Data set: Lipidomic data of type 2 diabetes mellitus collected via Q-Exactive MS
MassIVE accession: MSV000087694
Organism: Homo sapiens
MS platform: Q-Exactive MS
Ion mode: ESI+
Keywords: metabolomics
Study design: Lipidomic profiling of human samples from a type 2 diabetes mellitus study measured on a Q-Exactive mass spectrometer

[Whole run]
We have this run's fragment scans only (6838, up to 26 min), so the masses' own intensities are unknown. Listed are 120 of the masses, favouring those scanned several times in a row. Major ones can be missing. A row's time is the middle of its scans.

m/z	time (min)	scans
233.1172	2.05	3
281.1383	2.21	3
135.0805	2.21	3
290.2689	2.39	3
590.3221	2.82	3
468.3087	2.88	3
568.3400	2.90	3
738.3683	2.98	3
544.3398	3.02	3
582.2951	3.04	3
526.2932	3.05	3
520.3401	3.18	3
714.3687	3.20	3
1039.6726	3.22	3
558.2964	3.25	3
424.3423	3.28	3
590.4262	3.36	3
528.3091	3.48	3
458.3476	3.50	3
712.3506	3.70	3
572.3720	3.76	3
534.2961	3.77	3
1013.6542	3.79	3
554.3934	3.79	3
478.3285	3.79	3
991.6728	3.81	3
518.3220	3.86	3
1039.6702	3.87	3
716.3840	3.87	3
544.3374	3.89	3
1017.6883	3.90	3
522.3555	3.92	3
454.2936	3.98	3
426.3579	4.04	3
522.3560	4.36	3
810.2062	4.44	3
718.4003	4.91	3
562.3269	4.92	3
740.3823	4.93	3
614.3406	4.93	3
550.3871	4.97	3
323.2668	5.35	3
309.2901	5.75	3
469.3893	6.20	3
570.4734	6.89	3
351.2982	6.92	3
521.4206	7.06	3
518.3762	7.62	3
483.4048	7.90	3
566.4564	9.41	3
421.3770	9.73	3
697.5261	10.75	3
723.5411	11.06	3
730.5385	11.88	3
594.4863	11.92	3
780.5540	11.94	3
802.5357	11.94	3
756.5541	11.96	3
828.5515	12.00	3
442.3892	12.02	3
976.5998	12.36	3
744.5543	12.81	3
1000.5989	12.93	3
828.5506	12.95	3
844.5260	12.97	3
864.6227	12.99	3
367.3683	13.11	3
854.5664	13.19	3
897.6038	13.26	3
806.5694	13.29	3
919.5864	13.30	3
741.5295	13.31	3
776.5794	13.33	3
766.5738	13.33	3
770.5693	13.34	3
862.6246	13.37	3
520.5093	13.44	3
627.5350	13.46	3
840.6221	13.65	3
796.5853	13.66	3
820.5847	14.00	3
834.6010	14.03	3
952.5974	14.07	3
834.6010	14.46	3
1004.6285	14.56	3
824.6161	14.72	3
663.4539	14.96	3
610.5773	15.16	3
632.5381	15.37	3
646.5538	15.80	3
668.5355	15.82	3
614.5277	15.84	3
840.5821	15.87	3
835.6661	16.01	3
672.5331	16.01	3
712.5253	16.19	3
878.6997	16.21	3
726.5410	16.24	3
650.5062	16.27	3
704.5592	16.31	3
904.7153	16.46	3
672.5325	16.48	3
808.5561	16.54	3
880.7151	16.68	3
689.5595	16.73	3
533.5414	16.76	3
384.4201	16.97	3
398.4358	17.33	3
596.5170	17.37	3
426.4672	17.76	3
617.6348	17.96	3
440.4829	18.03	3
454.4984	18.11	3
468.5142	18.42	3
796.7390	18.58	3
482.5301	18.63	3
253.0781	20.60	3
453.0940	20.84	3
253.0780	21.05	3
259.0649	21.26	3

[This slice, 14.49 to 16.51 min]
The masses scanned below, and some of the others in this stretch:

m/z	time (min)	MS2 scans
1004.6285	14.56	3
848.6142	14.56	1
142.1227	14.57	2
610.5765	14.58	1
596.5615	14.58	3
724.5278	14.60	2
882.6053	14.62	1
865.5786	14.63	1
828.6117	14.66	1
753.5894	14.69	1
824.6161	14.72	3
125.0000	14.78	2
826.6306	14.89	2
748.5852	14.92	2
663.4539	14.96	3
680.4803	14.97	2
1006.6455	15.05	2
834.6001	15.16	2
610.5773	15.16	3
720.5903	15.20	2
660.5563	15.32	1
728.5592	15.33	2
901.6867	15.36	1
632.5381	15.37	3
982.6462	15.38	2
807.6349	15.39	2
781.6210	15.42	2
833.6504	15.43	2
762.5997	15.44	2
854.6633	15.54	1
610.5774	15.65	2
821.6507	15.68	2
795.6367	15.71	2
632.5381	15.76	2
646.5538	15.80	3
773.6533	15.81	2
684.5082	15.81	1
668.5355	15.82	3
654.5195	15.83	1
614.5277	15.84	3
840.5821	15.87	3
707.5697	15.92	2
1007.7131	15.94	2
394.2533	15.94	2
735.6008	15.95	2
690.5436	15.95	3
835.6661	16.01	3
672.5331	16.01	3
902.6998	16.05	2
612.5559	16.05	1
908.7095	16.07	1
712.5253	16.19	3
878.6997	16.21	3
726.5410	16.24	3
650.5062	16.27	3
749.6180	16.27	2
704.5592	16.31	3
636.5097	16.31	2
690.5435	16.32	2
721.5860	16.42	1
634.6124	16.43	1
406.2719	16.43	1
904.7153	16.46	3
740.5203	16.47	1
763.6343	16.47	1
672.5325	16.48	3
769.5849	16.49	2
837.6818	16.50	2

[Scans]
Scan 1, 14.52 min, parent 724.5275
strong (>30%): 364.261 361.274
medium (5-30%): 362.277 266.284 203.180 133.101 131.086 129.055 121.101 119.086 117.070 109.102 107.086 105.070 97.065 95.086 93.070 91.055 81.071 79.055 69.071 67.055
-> The ion is C41H75NO7P+. (p = 1.00). Likely class: Glycerophospholipids.
Annotated peaks: 364.261 C22H36O4+•; 203.180 C15H23+; 133.101 C10H13+; 131.086 C10H11+; 129.055 C6H9O3+; 121.101 C9H13+; 119.086 C9H11+; 117.070 C9H9+; 109.102 C8H13+; 107.086 C8H11+; 105.070 C8H9+; 97.065 C6H9O+; 95.086 C7H11+; 93.070 C7H9+; 91.055 C7H7+; 81.071 C6H9+; 79.055 C6H7+; 69.071 C5H9+; 67.055 C5H7+

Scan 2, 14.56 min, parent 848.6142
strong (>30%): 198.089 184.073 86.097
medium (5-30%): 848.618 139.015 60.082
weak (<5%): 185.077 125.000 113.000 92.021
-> C49H87NO8P+; most likely C49H86NO8P as [M+H]+. No structure assigned. This scan alone may not settle the call. (p = 0.71).
Annotated peaks: 848.618 C49H87NO8P+ (precursor); 198.089 C6H17NO4P+; 184.073 C5H15NO4P+; 139.015 C3H8O4P+; 86.097 C5H12N+; 60.082 C3H10N+

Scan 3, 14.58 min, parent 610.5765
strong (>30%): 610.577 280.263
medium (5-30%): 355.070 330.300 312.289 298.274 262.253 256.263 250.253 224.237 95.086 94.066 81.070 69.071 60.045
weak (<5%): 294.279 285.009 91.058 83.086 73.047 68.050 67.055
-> Tentative composition C38H76NO4+.

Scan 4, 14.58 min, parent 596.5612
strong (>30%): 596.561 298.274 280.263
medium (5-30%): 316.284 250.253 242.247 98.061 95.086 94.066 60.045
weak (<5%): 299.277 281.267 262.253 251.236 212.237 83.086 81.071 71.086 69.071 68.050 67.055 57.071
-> Tentative composition C37H74NO4+.

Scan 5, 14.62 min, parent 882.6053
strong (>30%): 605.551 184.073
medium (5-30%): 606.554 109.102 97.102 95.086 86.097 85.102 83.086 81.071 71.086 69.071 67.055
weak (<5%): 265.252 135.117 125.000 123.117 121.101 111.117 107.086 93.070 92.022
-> Level 3: PI 36:1 | C45H85O13P | [M+NH4]+.
Annotated peaks: 135.117 C10H15+; 123.117 C9H15+; 121.101 C9H13+; 111.117 C8H15+; 109.102 C8H13+; 97.102 C7H13+; 95.086 C7H11+; 85.102 C6H13+; 83.086 C6H11+; 81.071 C6H9+; 71.086 C5H11+; 69.071 C5H9+; 67.055 C5H7+

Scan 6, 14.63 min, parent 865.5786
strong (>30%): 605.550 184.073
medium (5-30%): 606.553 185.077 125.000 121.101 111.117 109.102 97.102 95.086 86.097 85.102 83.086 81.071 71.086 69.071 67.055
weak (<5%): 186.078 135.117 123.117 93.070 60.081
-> Elutes with scan 5, and together they fit one molecule, C45H85O13P, as [M+NH4]+ there and [M+H]+ here. Without that clue: Small ions: 121.101 C9H13+, 111.117 C8H15+, 109.102 C8H13+, 97.102 C7H13+, 95.086 C7H11+, 86.097 C5H12N+, 85.102 C6H13+, 83.086 C6H11+, 81.071 C6H9+, 71.086 C5H11+, 69.071 C5H9+, 67.055 C5H7+.

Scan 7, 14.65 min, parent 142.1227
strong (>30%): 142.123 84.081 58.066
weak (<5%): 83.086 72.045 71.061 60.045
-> C8H16NO+; most likely C8H15NO as [M+H]+. No structure assigned. (p = 0.72).
Annotated peaks: 142.123 C8H16NO+ (precursor); 84.081 C5H10N+ (C3H6O lost); 72.045 C3H6NO+ (C5H10 lost); 58.066 C3H8N+ (C5H8O lost)

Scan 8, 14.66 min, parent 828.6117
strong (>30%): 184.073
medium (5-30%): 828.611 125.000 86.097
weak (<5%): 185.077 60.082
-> Tentative composition C46H87NO9P+. This ion alone may not settle the call. (p = 0.51).
Annotated peaks: 828.611 C46H87NO9P+ (precursor); 184.073 C5H15NO4P+; 125.000 C2H6O4P+; 86.097 C5H12N+

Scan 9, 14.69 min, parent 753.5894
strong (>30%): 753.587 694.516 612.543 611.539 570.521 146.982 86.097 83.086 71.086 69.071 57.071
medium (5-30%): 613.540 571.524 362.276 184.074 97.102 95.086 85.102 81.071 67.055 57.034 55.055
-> Tentative composition C41H83N2NaO6P+. (p = 0.76).
Annotated peaks: 753.587 C41H83N2NaO6P+ (precursor); 694.516 C38H74NNaO6P+ (C3H9N lost); 146.982 C2H5NaO4P+; 97.102 C7H13+; 95.086 C7H11+; 86.097 C5H12N+; 85.102 C6H13+; 83.086 C6H11+; 81.071 C6H9+; 71.086 C5H11+; 69.071 C5H9+; 67.055 C5H7+; 57.071 C4H9+; 57.034 C3H5O+; 55.055 C4H7+

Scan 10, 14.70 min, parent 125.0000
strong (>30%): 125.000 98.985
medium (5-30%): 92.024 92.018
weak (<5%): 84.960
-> Tentative composition C2H6O4P+. Possibly formed in the source. (p = 0.50).
Annotated peaks: 125.000 C2H6O4P+ (precursor); 98.985 H4O4P+ (C2H2 lost)

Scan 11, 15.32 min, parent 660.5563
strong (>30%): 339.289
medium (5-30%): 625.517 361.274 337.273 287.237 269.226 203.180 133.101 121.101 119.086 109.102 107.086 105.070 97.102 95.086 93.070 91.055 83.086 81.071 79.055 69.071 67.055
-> The ion is C41H74NO5+. (p = 1.00). Likely class: Glycerolipids.
Annotated peaks: 287.237 C20H31O+; 203.180 C15H23+; 133.101 C10H13+; 121.101 C9H13+; 119.086 C9H11+; 109.102 C8H13+; 107.086 C8H11+; 105.070 C8H9+; 97.102 C7H13+; 95.086 C7H11+; 93.070 C7H9+; 91.055 C7H7+; 83.086 C6H11+; 81.071 C6H9+; 79.055 C6H7+; 69.071 C5H9+; 67.055 C5H7+

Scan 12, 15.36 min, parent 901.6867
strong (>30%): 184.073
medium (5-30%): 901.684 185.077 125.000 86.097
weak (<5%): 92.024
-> Tentative composition C54H95NO7P+. The selected precursor is its M+1 isotope peak. (p = 0.89)

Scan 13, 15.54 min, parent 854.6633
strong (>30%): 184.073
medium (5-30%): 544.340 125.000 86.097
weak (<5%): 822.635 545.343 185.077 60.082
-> Tentative composition C49H93NO8P+. (p = 0.85).
Annotated peaks: 184.073 C5H15NO4P+; 125.000 C2H6O4P+; 86.097 C5H12N+

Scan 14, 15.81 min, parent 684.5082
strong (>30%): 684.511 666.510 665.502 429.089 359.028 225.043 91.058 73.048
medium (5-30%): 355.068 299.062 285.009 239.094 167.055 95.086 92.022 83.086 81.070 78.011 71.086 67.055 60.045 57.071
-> Reads as siloxane background ion. (p = 0.95)

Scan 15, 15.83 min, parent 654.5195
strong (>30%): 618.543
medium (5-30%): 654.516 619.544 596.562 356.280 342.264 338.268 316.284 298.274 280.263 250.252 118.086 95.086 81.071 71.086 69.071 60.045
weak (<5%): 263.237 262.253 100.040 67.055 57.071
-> Small ions: 118.086 C5H12NO2+, 95.086 C7H11+, 81.071 C6H9+, 71.086 C5H11+, 69.071 C5H9+.

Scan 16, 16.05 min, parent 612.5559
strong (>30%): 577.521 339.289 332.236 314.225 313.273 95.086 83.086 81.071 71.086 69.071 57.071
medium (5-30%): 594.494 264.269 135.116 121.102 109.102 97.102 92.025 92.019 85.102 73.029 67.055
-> The ion is C37H74NO5+. (p = 1.00). Likely class: Glycerolipids.
Annotated peaks: 577.521 C37H69O4+ (H2O + NH3 lost); 264.269 C18H34N+; 135.116 C10H15+; 121.102 C9H13+; 109.102 C8H13+; 97.102 C7H13+; 95.086 C7H11+; 85.102 C6H13+; 83.086 C6H11+; 81.071 C6H9+; 73.029 C3H5O2+; 71.086 C5H11+; 69.071 C5H9+; 67.055 C5H7+; 57.071 C4H9+

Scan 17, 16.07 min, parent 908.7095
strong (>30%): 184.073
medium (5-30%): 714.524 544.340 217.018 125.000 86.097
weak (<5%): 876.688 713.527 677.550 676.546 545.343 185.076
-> Tentative composition C53H99NO8P+. (p = 0.85).
Annotated peaks: 876.688 C52H95NO7P+ (CH4O lost); 184.073 C5H15NO4P+; 125.000 C2H6O4P+; 86.097 C5H12N+

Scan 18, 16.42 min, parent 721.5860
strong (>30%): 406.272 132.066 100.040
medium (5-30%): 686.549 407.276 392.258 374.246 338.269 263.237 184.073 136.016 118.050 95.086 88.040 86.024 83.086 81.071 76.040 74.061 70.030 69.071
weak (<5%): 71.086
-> Small ions: 132.066 C5H10NO3+, 118.050 C4H8NO3+, 100.040 C4H6NO2+, 95.086 C7H11+, 88.040 C3H6NO2+, 86.024 C3H4NO2+, 83.086 C6H11+, 81.071 C6H9+, 76.040 C2H6NO2+, 74.061 C3H8NO+, 70.030 C3H4NO+, 69.071 C5H9+.

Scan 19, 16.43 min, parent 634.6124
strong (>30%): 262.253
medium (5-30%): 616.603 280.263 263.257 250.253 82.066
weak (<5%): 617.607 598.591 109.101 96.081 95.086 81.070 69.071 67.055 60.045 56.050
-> The ion is C41H80NO3+.

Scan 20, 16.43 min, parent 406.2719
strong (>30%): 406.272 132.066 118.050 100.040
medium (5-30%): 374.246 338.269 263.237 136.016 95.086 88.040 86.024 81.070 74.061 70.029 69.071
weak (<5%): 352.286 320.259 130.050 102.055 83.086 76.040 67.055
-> Mass differences fit CH4O to 374.246. Small ions: 132.066 C5H10NO3+, 118.050 C4H8NO3+, 100.040 C4H6NO2+, 95.086 C7H11+, 88.040 C3H6NO2+, 86.024 C3H4NO2+, 81.070 C6H9+, 74.061 C3H8NO+, 70.029 C3H4NO+, 69.071 C5H9+. Tentative formulas, best first: C20H41NO5P+ 0.26.

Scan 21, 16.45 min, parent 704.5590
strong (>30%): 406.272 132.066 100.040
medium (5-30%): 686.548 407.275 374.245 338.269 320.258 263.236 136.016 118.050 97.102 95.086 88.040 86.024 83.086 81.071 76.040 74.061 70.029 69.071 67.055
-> Small ions: 132.066 C5H10NO3+, 118.050 C4H8NO3+, 100.040 C4H6NO2+, 97.102 C7H13+, 95.086 C7H11+, 88.040 C3H6NO2+, 86.024 C3H4NO2+, 83.086 C6H11+, 81.071 C6H9+, 76.040 C2H6NO2+, 74.061 C3H8NO+, 70.029 C3H4NO+, 69.071 C5H9+, 67.055 C5H7+. Tentative formulas, best first: C41H74N3O6+ 0.20.

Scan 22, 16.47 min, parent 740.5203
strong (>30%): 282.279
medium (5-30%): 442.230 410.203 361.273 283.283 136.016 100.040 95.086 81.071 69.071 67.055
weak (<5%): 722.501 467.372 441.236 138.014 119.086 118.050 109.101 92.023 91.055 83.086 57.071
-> Tentative composition C41H75NO8P+.

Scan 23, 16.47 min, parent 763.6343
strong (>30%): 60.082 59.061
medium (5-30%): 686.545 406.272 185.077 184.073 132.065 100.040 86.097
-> Tentative composition C49H83N2O4+. This ion alone may not settle the call. (p = 0.50).
Annotated peaks: 132.065 C5H10NO3+; 100.040 C4H6NO2+; 86.097 C5H12N+; 60.082 C3H10N+; 59.061 C2H7N2+

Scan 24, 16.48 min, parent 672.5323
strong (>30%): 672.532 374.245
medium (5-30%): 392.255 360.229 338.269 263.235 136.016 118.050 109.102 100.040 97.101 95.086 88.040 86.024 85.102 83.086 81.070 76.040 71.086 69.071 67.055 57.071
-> Small ions: 118.050 C4H8NO3+, 109.102 C8H13+, 100.040 C4H6NO2+, 97.101 C7H13+, 95.086 C7H11+, 88.040 C3H6NO2+, 86.024 C3H4NO2+, 85.102 C6H13+, 83.086 C6H11+, 81.070 C6H9+, 76.040 C2H6NO2+, 71.086 C5H11+, 69.071 C5H9+, 67.055 C5H7+. Tentative formulas, best first: C40H70N3O5+ 0.10.

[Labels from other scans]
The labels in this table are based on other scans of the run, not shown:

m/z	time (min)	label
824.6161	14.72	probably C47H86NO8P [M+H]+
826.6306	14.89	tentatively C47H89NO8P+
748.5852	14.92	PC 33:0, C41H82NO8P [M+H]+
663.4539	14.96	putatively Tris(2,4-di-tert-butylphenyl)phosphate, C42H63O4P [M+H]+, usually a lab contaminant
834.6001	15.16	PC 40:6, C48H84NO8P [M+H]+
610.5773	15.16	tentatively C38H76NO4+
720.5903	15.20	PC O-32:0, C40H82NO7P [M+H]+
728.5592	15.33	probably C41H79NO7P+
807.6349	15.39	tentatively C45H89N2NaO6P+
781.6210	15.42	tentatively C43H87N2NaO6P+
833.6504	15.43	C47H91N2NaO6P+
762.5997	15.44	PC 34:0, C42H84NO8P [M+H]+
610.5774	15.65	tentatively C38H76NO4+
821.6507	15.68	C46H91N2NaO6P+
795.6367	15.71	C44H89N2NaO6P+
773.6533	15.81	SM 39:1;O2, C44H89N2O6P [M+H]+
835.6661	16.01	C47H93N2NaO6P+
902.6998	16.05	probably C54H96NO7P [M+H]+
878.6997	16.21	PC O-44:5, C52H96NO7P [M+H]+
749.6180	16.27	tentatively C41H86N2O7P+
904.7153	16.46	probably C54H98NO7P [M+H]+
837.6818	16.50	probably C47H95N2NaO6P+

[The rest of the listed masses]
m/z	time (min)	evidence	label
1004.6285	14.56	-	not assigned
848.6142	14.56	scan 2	probably C49H86NO8P [M+H]+
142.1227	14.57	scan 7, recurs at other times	probably C8H15NO [M+H]+ (perhaps background, or a peak's tail)
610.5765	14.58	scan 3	tentatively C38H76NO4+
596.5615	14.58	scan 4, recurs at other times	tentatively C37H74NO4+ (perhaps background, or a peak's tail)
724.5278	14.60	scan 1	C41H75NO7P+
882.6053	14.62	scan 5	PI 36:1, C45H85O13P [M+NH4]+
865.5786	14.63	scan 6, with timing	probably [M+H]+ of the molecule that gives 882.6053 (PI 36:1)
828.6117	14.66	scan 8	tentatively C46H87NO9P+
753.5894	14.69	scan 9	tentatively C41H83N2NaO6P+
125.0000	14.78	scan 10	tentatively C2H6O4P+
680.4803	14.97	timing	probably [M+NH4]+ of the molecule that gives 663.4539 (putatively Tris(2,4-di-tert-butylphenyl)phosphate), usually a lab contaminant
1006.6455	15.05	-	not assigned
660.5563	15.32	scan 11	C41H74NO5+
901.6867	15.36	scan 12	perhaps an isotope peak of C54H95NO7P+
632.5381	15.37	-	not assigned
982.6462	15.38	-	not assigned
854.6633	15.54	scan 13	tentatively C49H93NO8P+
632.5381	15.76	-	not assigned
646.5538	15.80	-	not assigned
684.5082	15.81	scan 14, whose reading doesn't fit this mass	not assigned
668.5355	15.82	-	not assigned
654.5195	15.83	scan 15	not assigned
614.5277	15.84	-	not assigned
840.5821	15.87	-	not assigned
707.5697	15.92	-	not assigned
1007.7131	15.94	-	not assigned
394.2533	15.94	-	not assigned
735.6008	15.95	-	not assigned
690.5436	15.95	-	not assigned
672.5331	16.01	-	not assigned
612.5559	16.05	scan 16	C37H74NO5+
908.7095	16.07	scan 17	tentatively C53H99NO8P+
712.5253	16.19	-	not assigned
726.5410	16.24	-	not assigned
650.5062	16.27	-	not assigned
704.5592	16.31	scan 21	not assigned
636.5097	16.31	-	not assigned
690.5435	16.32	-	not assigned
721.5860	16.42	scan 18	not assigned
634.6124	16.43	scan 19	probably C41H80NO3+
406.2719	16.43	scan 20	not assigned
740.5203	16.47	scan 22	tentatively C41H75NO8P+
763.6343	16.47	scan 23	tentatively C49H83N2O4+
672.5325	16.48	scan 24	not assigned
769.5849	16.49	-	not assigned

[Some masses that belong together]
- At 14.62 min, 2 masses probably come from one molecule, PI 36:1 (C45H85O13P): 882.6053 [M+NH4]+ and 865.5786 [M+H]+.
- At 14.96 min, 2 masses probably come from one molecule, putatively Tris(2,4-di-tert-butylphenyl)phosphate (C42H63O4P), usually a lab contaminant: 663.4539 [M+H]+ and 680.4803 [M+NH4]+.